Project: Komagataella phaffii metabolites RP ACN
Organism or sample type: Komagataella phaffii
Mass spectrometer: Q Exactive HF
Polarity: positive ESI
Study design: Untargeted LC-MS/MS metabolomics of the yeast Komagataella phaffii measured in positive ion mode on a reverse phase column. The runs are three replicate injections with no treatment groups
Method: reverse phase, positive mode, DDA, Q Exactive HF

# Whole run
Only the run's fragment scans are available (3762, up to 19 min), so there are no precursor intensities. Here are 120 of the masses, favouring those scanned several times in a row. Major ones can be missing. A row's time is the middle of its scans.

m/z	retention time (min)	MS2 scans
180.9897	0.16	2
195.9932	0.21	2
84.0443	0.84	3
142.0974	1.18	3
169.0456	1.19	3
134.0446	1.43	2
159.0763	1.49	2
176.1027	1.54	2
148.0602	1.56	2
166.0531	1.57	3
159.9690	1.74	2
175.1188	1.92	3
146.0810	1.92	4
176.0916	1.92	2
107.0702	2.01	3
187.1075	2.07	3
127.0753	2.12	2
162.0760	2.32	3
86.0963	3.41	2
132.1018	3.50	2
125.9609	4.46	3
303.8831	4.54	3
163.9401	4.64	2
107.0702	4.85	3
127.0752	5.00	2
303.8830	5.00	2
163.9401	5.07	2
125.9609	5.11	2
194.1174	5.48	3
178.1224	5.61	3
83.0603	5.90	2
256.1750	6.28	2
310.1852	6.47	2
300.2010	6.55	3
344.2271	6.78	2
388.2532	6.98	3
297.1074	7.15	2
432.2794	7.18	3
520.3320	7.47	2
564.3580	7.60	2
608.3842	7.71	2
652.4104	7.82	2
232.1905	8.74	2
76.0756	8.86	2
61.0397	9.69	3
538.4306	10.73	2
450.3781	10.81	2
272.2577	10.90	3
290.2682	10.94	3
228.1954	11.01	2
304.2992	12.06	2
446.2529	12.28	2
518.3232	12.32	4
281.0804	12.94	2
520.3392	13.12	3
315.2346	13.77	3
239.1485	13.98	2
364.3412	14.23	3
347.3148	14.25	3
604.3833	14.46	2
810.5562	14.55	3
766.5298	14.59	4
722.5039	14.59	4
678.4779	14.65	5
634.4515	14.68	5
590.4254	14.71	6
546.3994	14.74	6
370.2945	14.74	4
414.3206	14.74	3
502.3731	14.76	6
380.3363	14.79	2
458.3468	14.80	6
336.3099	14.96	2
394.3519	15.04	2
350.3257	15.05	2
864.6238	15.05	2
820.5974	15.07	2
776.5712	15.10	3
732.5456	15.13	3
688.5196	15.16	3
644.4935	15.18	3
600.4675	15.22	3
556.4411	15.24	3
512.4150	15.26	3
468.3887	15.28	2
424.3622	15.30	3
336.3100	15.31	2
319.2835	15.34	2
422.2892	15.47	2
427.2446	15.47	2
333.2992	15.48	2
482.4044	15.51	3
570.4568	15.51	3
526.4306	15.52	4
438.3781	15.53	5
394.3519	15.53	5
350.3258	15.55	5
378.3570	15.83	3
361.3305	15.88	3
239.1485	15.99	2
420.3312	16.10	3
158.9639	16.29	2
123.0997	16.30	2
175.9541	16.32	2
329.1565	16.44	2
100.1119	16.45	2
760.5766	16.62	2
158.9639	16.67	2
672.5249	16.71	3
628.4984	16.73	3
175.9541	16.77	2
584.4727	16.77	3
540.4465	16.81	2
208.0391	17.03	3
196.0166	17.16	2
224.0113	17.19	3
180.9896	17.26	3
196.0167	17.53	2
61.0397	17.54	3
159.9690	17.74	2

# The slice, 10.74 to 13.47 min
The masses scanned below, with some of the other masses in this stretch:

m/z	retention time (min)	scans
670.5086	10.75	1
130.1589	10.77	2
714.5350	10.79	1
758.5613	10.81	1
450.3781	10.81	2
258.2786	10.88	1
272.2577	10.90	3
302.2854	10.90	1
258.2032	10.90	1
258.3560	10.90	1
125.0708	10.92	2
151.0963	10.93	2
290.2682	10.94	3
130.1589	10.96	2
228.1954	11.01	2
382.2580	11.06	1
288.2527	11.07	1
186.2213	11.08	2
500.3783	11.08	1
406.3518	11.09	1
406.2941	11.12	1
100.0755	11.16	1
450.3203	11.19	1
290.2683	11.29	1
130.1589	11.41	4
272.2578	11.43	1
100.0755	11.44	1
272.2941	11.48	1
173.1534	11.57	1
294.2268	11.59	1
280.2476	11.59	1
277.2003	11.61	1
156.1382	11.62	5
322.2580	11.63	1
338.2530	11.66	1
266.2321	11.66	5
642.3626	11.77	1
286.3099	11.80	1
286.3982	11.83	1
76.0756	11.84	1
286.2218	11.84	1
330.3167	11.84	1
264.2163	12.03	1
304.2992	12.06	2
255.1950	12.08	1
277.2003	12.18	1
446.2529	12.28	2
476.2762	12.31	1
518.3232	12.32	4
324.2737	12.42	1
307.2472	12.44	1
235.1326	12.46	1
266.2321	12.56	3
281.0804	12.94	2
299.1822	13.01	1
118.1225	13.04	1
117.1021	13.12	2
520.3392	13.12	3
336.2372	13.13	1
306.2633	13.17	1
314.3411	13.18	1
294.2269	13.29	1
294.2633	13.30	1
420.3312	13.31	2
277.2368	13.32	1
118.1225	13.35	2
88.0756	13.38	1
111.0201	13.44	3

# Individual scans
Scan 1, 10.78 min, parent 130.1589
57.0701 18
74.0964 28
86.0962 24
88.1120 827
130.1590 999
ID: Ion formula C8H20N+; adduct and structure open. Class: Organonitrogen compounds.
Peaks: 130.1590 precursor | 88.1120 C5H14N+ (loss of C3H6)

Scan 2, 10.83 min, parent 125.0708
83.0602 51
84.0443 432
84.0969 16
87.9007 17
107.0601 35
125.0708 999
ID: Ion formula C6H9N2O+; adduct and structure open.
Peaks: 125.0708 precursor | 107.0601 C6H7N2+ (loss of H2O) | 84.0443 C4H6NO+ (loss of C2H3N) | 83.0602 C4H7N2+ (loss of C2H2O)

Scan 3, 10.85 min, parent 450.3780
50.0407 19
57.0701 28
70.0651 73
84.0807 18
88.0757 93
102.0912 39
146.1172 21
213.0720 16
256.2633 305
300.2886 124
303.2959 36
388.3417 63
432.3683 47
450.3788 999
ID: Ion formula C24H52NO6+; adduct and structure open.
Peaks: 450.3788 precursor | 432.3683 C24H50NO5+ (loss of H2O) | 388.3417 C22H46NO4+ (loss of C2H6O2) | 300.2886 C18H38NO2+ | 256.2633 C16H34NO+ | 146.1172 C7H16NO2+ | 102.0912 C5H12NO+ | 88.0757 C4H10NO+ | 84.0807 C5H10N+ | 70.0651 C4H8N+ | 57.0701 C4H9+

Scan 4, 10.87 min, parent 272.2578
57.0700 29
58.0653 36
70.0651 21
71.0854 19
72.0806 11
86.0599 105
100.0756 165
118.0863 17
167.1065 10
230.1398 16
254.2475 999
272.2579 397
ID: Likely formula C16H33NO2 ([M+H]+, ion C16H34NO2+).
Structure candidates for C16H33NO2 [M+H]+, most likely first: CCCCCCCCCCCCN1CCOC(O)C1 (in silico) 0.11 | other 0.89
Peaks: 272.2579 precursor | 254.2475 C16H32NO+ (loss of H2O) | 100.0756 C5H10NO+ | 86.0599 C4H8NO+

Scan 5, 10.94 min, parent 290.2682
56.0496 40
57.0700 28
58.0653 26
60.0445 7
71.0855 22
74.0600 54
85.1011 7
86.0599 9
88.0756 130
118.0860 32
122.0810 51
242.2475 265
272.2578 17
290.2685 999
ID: Ion formula C16H36NO3+; adduct and structure open. Class: Organonitrogen compounds.
Peaks: 290.2685 precursor | 272.2578 C16H34NO2+ (loss of H2O) | 242.2475 C15H32NO+ (loss of CH4O2) | 122.0810 C4H12NO3+ | 118.0860 C5H12NO2+ | 88.0756 C4H10NO+ | 74.0600 C3H8NO+ | 71.0855 C5H11+ | 58.0653 C3H8N+ | 57.0700 C4H9+ | 56.0496 C3H6N+

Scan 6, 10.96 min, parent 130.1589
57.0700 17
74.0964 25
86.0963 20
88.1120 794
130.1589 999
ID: Ion formula C8H20N+; adduct and structure open. Class: Organonitrogen compounds.
Peaks: 130.1589 precursor | 88.1120 C5H14N+ (loss of C3H6)

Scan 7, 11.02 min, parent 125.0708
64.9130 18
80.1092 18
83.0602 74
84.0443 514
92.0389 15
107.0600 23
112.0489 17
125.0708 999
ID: Ion formula C6H9N2O+; adduct and structure open.
Peaks: 125.0708 precursor | 107.0600 C6H7N2+ (loss of H2O) | 84.0443 C4H6NO+ (loss of C2H3N) | 83.0602 C4H7N2+ (loss of C2H2O)

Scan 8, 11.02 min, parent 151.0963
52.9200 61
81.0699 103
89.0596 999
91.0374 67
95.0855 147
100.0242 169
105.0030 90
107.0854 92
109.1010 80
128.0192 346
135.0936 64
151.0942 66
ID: Likely formula C6H14O4 ([M+H]+, ion C6H15O4+).
Structure candidates for C6H14O4 [M+H]+, most likely first: Triethylene glycol, OCCOCCOCCO 0.53 | other 0.47
Peaks: 89.0596 C4H9O2+ (loss of C2H6O2)

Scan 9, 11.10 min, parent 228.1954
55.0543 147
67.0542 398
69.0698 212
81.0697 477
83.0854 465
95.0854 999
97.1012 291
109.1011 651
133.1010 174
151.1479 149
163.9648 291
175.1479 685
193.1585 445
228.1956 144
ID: Ion formula C13H26NO2+; adduct and structure open.
Peaks: 228.1956 precursor | 193.1585 C13H21O+ (loss of H2O + NH3) | 175.1479 C13H19+ (loss of 2 H2O + NH3) | 151.1479 C11H19+ (loss of C2H7NO2) | 133.1010 C10H13+ | 109.1011 C8H13+ | 97.1012 C7H13+ | 95.0854 C7H11+ | 83.0854 C6H11+ | 81.0697 C6H9+ | 69.0698 C5H9+ | 67.0542 C5H7+ | 55.0543 C4H7+

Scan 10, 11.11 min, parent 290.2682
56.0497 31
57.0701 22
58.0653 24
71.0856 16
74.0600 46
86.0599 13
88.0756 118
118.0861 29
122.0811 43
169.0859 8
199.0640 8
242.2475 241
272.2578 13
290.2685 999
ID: Likely formula C16H35NO3 ([M+H]+, ion C16H36NO3+).
Structure candidates for C16H35NO3 [M+H]+, most likely first: N,N-bis(2-hydroxyethyl)dodecan-1-amine oxide, CCCCCCCCCCCC[N+]([O-])(CCO)CCO 0.49 | other 0.51
Peaks: 290.2685 precursor | 272.2578 C16H34NO2+ (loss of H2O) | 242.2475 C15H32NO+ (loss of CH4O2) | 122.0811 C4H12NO3+ | 118.0861 C5H12NO2+ | 88.0756 C4H10NO+ | 86.0599 C4H8NO+ | 74.0600 C3H8NO+ | 71.0856 C5H11+ | 58.0653 C3H8N+ | 57.0701 C4H9+ | 56.0497 C3H6N+

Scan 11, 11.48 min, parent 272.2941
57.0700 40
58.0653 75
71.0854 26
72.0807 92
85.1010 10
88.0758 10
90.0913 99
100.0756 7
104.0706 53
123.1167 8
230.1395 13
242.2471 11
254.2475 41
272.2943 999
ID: Likely formula C17H37NO ([M+H]+, ion C17H38NO+).
Peaks: 272.2943 precursor | 242.2471 C15H32NO+ (loss of C2H6) | 123.1167 C9H15+ | 90.0913 C4H12NO+ | 88.0758 C4H10NO+ | 85.1010 C6H13+ | 72.0807 C4H10N+ | 71.0854 C5H11+ | 58.0653 C3H8N+ | 57.0700 C4H9+

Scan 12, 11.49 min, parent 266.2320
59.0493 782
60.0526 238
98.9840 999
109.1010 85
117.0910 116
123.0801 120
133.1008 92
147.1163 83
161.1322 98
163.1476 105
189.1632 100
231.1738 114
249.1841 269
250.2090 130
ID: Likely formula C13H28O4 ([M+NH4]+, ion C13H32NO4+). Much of the strong signal is not assigned to this ion.

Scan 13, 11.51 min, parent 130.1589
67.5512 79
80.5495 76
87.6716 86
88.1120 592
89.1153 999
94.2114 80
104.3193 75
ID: Ion formula C8H20N+; adduct and structure open. Much of the strong signal is not assigned to this ion.

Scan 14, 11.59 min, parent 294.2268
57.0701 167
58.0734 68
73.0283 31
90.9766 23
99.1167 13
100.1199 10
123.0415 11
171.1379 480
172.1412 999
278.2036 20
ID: Ion formula probably C14H32NO5+. This ion alone may not settle the call. Much of the strong signal is not assigned to this ion.

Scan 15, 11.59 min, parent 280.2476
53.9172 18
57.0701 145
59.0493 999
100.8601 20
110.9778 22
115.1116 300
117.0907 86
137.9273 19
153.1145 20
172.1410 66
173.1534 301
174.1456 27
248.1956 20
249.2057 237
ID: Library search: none. No confident formula. Neutral losses: CH5N to 249.2057. By mass alone: 59.0493 C3H7O+, 57.0701 C4H9+.

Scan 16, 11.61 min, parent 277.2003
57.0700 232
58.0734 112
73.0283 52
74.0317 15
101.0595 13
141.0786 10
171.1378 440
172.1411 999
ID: Likely formula C14H28O5 ([M+H]+, ion C14H29O5+). Much of the strong signal is not assigned to this ion.

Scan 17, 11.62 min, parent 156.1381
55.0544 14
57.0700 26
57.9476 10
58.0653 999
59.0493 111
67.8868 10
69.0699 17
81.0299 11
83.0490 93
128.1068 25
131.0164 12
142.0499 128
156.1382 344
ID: [M+H]+ of C9H17NO, probably Triacetonamine, CC1(C)CC(=O)CC(C)(C)N1.
Structure candidates for C9H17NO [M+H]+, most likely first: Triacetonamine, CC1(C)CC(=O)CC(C)(C)N1 0.79 | other 0.21
Peaks: 156.1382 precursor | 83.0490 C5H7O+ (loss of C4H11N) | 59.0493 C3H7O+ (loss of C6H11N) | 58.0653 C3H8N+ (loss of C6H10O)

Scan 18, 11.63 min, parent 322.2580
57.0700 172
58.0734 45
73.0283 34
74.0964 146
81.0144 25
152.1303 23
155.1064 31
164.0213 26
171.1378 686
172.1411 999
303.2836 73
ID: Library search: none. No confident formula. By mass alone: 74.0964 C4H12N+, 57.0700 C4H9+.

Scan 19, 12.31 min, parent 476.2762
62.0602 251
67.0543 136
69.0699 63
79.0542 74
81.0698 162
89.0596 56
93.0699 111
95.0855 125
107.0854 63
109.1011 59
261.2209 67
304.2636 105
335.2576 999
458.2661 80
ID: Fragments are those of a lysophosphatidylethanolamine. Mass fits LPE 18:3, C23H42NO7P, as [M+H]+.
Peaks: 458.2661 C23H41NO6P+ (loss of H2O) | 335.2576 C21H35O3+ | 304.2636 C20H34NO+ | 261.2209 C18H29O+ | 109.1011 C8H13+ | 107.0854 C8H11+ | 95.0855 C7H11+ | 93.0699 C7H9+ | 89.0596 C4H9O2+ | 81.0698 C6H9+ | 79.0542 C6H7+ | 69.0699 C5H9+ | 67.0543 C5H7+ | 62.0602 C2H8NO+

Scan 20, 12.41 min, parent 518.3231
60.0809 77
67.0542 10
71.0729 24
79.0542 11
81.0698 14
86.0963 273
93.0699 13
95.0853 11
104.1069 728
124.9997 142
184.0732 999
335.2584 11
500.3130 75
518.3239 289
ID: Level 3: LPC 18:3 | C26H48NO7P | [M+H]+.
Peaks: 518.3239 precursor | 500.3130 C26H47NO6P+ (loss of H2O) | 184.0732 C5H15NO4P+ | 124.9997 C2H6O4P+ | 104.1069 C5H14NO+ | 86.0963 C5H12N+ | 60.0809 C3H10N+

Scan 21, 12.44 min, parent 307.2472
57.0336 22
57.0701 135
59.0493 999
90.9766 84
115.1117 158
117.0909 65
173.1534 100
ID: Likely formula C16H34O5 ([M+H]+, ion C16H35O5+).
Peaks: 173.1534 C10H21O2+ | 117.0909 C6H13O2+ | 115.1117 C7H15O+ | 59.0493 C3H7O+ | 57.0701 C4H9+

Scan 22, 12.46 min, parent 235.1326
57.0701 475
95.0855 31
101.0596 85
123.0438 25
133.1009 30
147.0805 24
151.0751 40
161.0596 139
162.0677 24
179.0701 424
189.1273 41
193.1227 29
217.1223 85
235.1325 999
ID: Ion formula C14H19O3+; adduct and structure open.
Peaks: 235.1325 precursor | 217.1223 C14H17O2+ (loss of H2O) | 193.1227 C12H17O2+ (loss of C2H2O) | 189.1273 C13H17O+ (loss of CH2O2) | 179.0701 C10H11O3+ (loss of C4H8) | 161.0596 C10H9O2+ (loss of C4H10O) | 151.0751 C9H11O2+ (loss of C5H8O) | 147.0805 C10H11O+ (loss of C4H8O2) | 133.1009 C10H13+ | 123.0438 C7H7O2+ | 101.0596 C5H9O2+ | 95.0855 C7H11+ | 57.0701 C4H9+

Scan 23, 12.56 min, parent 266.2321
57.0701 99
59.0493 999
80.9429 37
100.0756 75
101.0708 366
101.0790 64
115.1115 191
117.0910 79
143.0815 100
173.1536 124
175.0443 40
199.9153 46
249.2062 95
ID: Likely formula C13H28O4 ([M+NH4]+, ion C13H32NO4+).
Structure candidates for C13H28O4 [M+NH4]+, most likely first: 3-[3-(3-butoxypropoxy)propoxy]propan-1-ol, CCCCOCCCOCCCOCCCO 0.47 | Tri(propylene glycol) butyl ether, CCCCOCC(C)OCC(C)OCC(C)O 0.14 | 2-[2-(2-butoxypropoxy)propoxy]propan-1-ol, CCCCOC(C)COC(C)COC(C)CO 0.05 | other 0.34
Peaks: 249.2062 C13H29O4+ (loss of NH3) | 173.1536 C10H21O2+ | 117.0910 C6H13O2+ | 115.1115 C7H15O+ | 59.0493 C3H7O+ | 57.0701 C4H9+

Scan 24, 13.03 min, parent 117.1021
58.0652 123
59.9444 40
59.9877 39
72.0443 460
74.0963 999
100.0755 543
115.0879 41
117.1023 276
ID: Ion formula C5H13N2O+; adduct and structure open.
Peaks: 117.1023 precursor | 100.0755 C5H10NO+ (loss of NH3) | 74.0963 C4H12N+ (loss of HNCO) | 72.0443 C3H6NO+ (loss of C2H7N) | 58.0652 C3H8N+ (loss of C2H5NO)

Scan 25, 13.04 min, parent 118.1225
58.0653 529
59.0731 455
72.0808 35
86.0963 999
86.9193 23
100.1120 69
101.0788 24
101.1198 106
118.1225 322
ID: Ion formula C6H16NO+; adduct and structure open.
Peaks: 118.1225 precursor | 100.1120 C6H14N+ (loss of H2O) | 86.0963 C5H12N+ (loss of CH4O) | 58.0653 C3H8N+ (loss of C3H8O)

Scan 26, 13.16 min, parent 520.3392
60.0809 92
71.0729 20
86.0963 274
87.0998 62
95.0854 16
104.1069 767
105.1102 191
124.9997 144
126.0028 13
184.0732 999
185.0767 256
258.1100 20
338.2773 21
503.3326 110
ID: Lipid: LPC 18:2 (C26H50NO7P, [M+H]+). The chain is known only by its carbons and double bonds.
Peaks: 184.0732 C5H15NO4P+ | 124.9997 C2H6O4P+ | 104.1069 C5H14NO+ | 86.0963 C5H12N+ | 60.0809 C3H10N+

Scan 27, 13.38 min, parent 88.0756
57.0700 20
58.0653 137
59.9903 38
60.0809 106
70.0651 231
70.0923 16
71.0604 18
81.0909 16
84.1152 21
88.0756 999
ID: Ion formula probably C4H10NO+. The call may need more than this one scan.
Structure candidates for C4H9NO [M+H]+, most likely first: Morpholine, C1COCCN1 0.23 | 2-(1-Aziridinyl)ethanol, OCCN1CC1 0.06 | Dimethylacetamide, CC(=O)N(C)C 0.03 | other 0.68
Peaks: 88.0756 precursor | 70.0651 C4H8N+ (loss of H2O) | 60.0809 C3H10N+ (loss of CO) | 58.0653 C3H8N+ (loss of CH2O)

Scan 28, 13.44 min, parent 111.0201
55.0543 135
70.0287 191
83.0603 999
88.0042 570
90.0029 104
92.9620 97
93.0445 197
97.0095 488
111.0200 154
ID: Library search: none. No confident formula.

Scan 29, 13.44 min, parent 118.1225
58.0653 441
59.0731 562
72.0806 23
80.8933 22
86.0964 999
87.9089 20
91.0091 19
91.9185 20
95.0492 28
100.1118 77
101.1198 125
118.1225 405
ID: Ion formula C6H16NO+; adduct and structure open.
Peaks: 118.1225 precursor | 100.1118 C6H14N+ (loss of H2O) | 86.0964 C5H12N+ (loss of CH4O) | 58.0653 C3H8N+ (loss of C3H8O)

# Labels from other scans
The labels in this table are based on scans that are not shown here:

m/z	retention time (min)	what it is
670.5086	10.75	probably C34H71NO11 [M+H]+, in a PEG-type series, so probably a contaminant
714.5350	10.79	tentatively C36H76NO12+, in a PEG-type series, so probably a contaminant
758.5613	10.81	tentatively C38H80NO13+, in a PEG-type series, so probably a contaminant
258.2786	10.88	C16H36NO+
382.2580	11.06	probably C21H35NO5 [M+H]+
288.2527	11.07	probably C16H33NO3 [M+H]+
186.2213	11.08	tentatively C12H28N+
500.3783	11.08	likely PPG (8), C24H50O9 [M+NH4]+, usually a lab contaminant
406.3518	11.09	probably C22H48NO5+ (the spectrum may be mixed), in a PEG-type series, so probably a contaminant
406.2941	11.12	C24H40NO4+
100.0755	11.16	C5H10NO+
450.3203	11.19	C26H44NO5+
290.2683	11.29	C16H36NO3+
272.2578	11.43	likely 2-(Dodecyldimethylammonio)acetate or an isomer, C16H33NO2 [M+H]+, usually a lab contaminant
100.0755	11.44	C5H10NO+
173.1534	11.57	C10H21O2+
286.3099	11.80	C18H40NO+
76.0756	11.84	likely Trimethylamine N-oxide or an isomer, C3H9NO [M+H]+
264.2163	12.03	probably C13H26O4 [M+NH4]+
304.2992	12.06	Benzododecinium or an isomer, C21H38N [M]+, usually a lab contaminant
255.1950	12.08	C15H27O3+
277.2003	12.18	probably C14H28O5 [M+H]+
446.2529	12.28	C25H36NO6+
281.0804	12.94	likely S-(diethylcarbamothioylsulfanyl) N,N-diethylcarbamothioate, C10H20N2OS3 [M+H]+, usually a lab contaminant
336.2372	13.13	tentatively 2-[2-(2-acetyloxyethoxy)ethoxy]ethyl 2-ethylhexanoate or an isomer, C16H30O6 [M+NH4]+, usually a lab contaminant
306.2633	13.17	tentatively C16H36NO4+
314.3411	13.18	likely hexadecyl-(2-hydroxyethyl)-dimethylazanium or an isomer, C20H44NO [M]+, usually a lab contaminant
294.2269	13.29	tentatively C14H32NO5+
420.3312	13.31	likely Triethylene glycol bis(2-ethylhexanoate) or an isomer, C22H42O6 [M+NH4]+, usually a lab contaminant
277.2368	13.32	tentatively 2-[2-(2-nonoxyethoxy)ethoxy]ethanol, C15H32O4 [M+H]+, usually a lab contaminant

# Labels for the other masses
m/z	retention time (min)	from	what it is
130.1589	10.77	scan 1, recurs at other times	C8H20N+ (perhaps background, or a peak's tail)
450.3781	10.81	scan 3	C24H52NO6+, in a PEG-type series, so probably a contaminant
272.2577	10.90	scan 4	probably C16H33NO2 [M+H]+
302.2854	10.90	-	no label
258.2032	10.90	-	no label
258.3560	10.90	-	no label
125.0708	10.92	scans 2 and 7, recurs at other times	C6H9N2O+ (perhaps background, or a peak's tail)
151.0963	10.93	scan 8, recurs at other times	probably C6H14O4 [M+H]+ (perhaps background, or a peak's tail)
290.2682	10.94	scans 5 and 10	probably C16H35NO3 [M+H]+
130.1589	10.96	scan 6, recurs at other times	C8H20N+ (perhaps background, or a peak's tail)
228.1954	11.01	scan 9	C13H26NO2+
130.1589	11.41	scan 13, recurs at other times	probably C8H20N+ (the spectrum may be mixed) (perhaps background, or a peak's tail)
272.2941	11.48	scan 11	probably C17H37NO [M+H]+
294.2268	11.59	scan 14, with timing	probably [M+NH4]+ of the molecule that gives 277.2003 (C14H28O5)
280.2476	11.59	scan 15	no label
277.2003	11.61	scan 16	probably C14H28O5 [M+H]+ (the spectrum may be mixed)
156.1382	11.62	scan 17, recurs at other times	likely Triacetonamine, C9H17NO [M+H]+, usually a lab contaminant (perhaps background, or a peak's tail)
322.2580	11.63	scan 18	no label
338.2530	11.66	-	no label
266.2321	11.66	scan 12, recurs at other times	probably C13H28O4 [M+NH4]+ (the spectrum may be mixed) (perhaps background, or a peak's tail)
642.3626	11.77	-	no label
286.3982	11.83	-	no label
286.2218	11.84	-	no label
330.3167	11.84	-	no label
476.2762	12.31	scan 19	LPE 18:3, C23H42NO7P [M+H]+
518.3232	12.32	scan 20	LPC 18:3, C26H48NO7P [M+H]+
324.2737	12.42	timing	probably [M+NH4]+ of the molecule that gives 307.2472 (C16H34O5)
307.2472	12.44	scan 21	probably C16H34O5 [M+H]+
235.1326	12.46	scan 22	C14H19O3+
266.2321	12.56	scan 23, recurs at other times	probably C13H28O4 [M+NH4]+ (perhaps background, or a peak's tail)
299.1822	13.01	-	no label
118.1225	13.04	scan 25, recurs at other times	C6H16NO+ (perhaps background, or a peak's tail)
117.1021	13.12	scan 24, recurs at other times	C5H13N2O+ (perhaps background, or a peak's tail)
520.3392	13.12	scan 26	LPC 18:2, C26H50NO7P [M+H]+
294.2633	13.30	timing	probably [M+NH4]+ of the molecule that gives 277.2368 (tentatively 2-[2-(2-nonoxyethoxy)ethoxy]ethanol), usually a lab contaminant
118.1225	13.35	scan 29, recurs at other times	C6H16NO+ (perhaps background, or a peak's tail)
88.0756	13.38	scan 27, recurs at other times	tentatively C4H10NO+ (perhaps background, or a peak's tail)
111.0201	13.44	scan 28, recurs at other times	no label (perhaps background, or a peak's tail)

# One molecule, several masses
- At 11.61 min, 2 masses probably come from one molecule, C14H28O5: 277.2003 [M+H]+ and 294.2268 [M+NH4]+.
- At 12.44 min, 2 masses probably come from one molecule, C16H34O5: 307.2472 [M+H]+ and 324.2737 [M+NH4]+.
- At 13.32 min, 2 masses probably come from one molecule, tentatively 2-[2-(2-nonoxyethoxy)ethoxy]ethanol (C15H32O4), usually a lab contaminant: 277.2368 [M+H]+ and 294.2633 [M+NH4]+.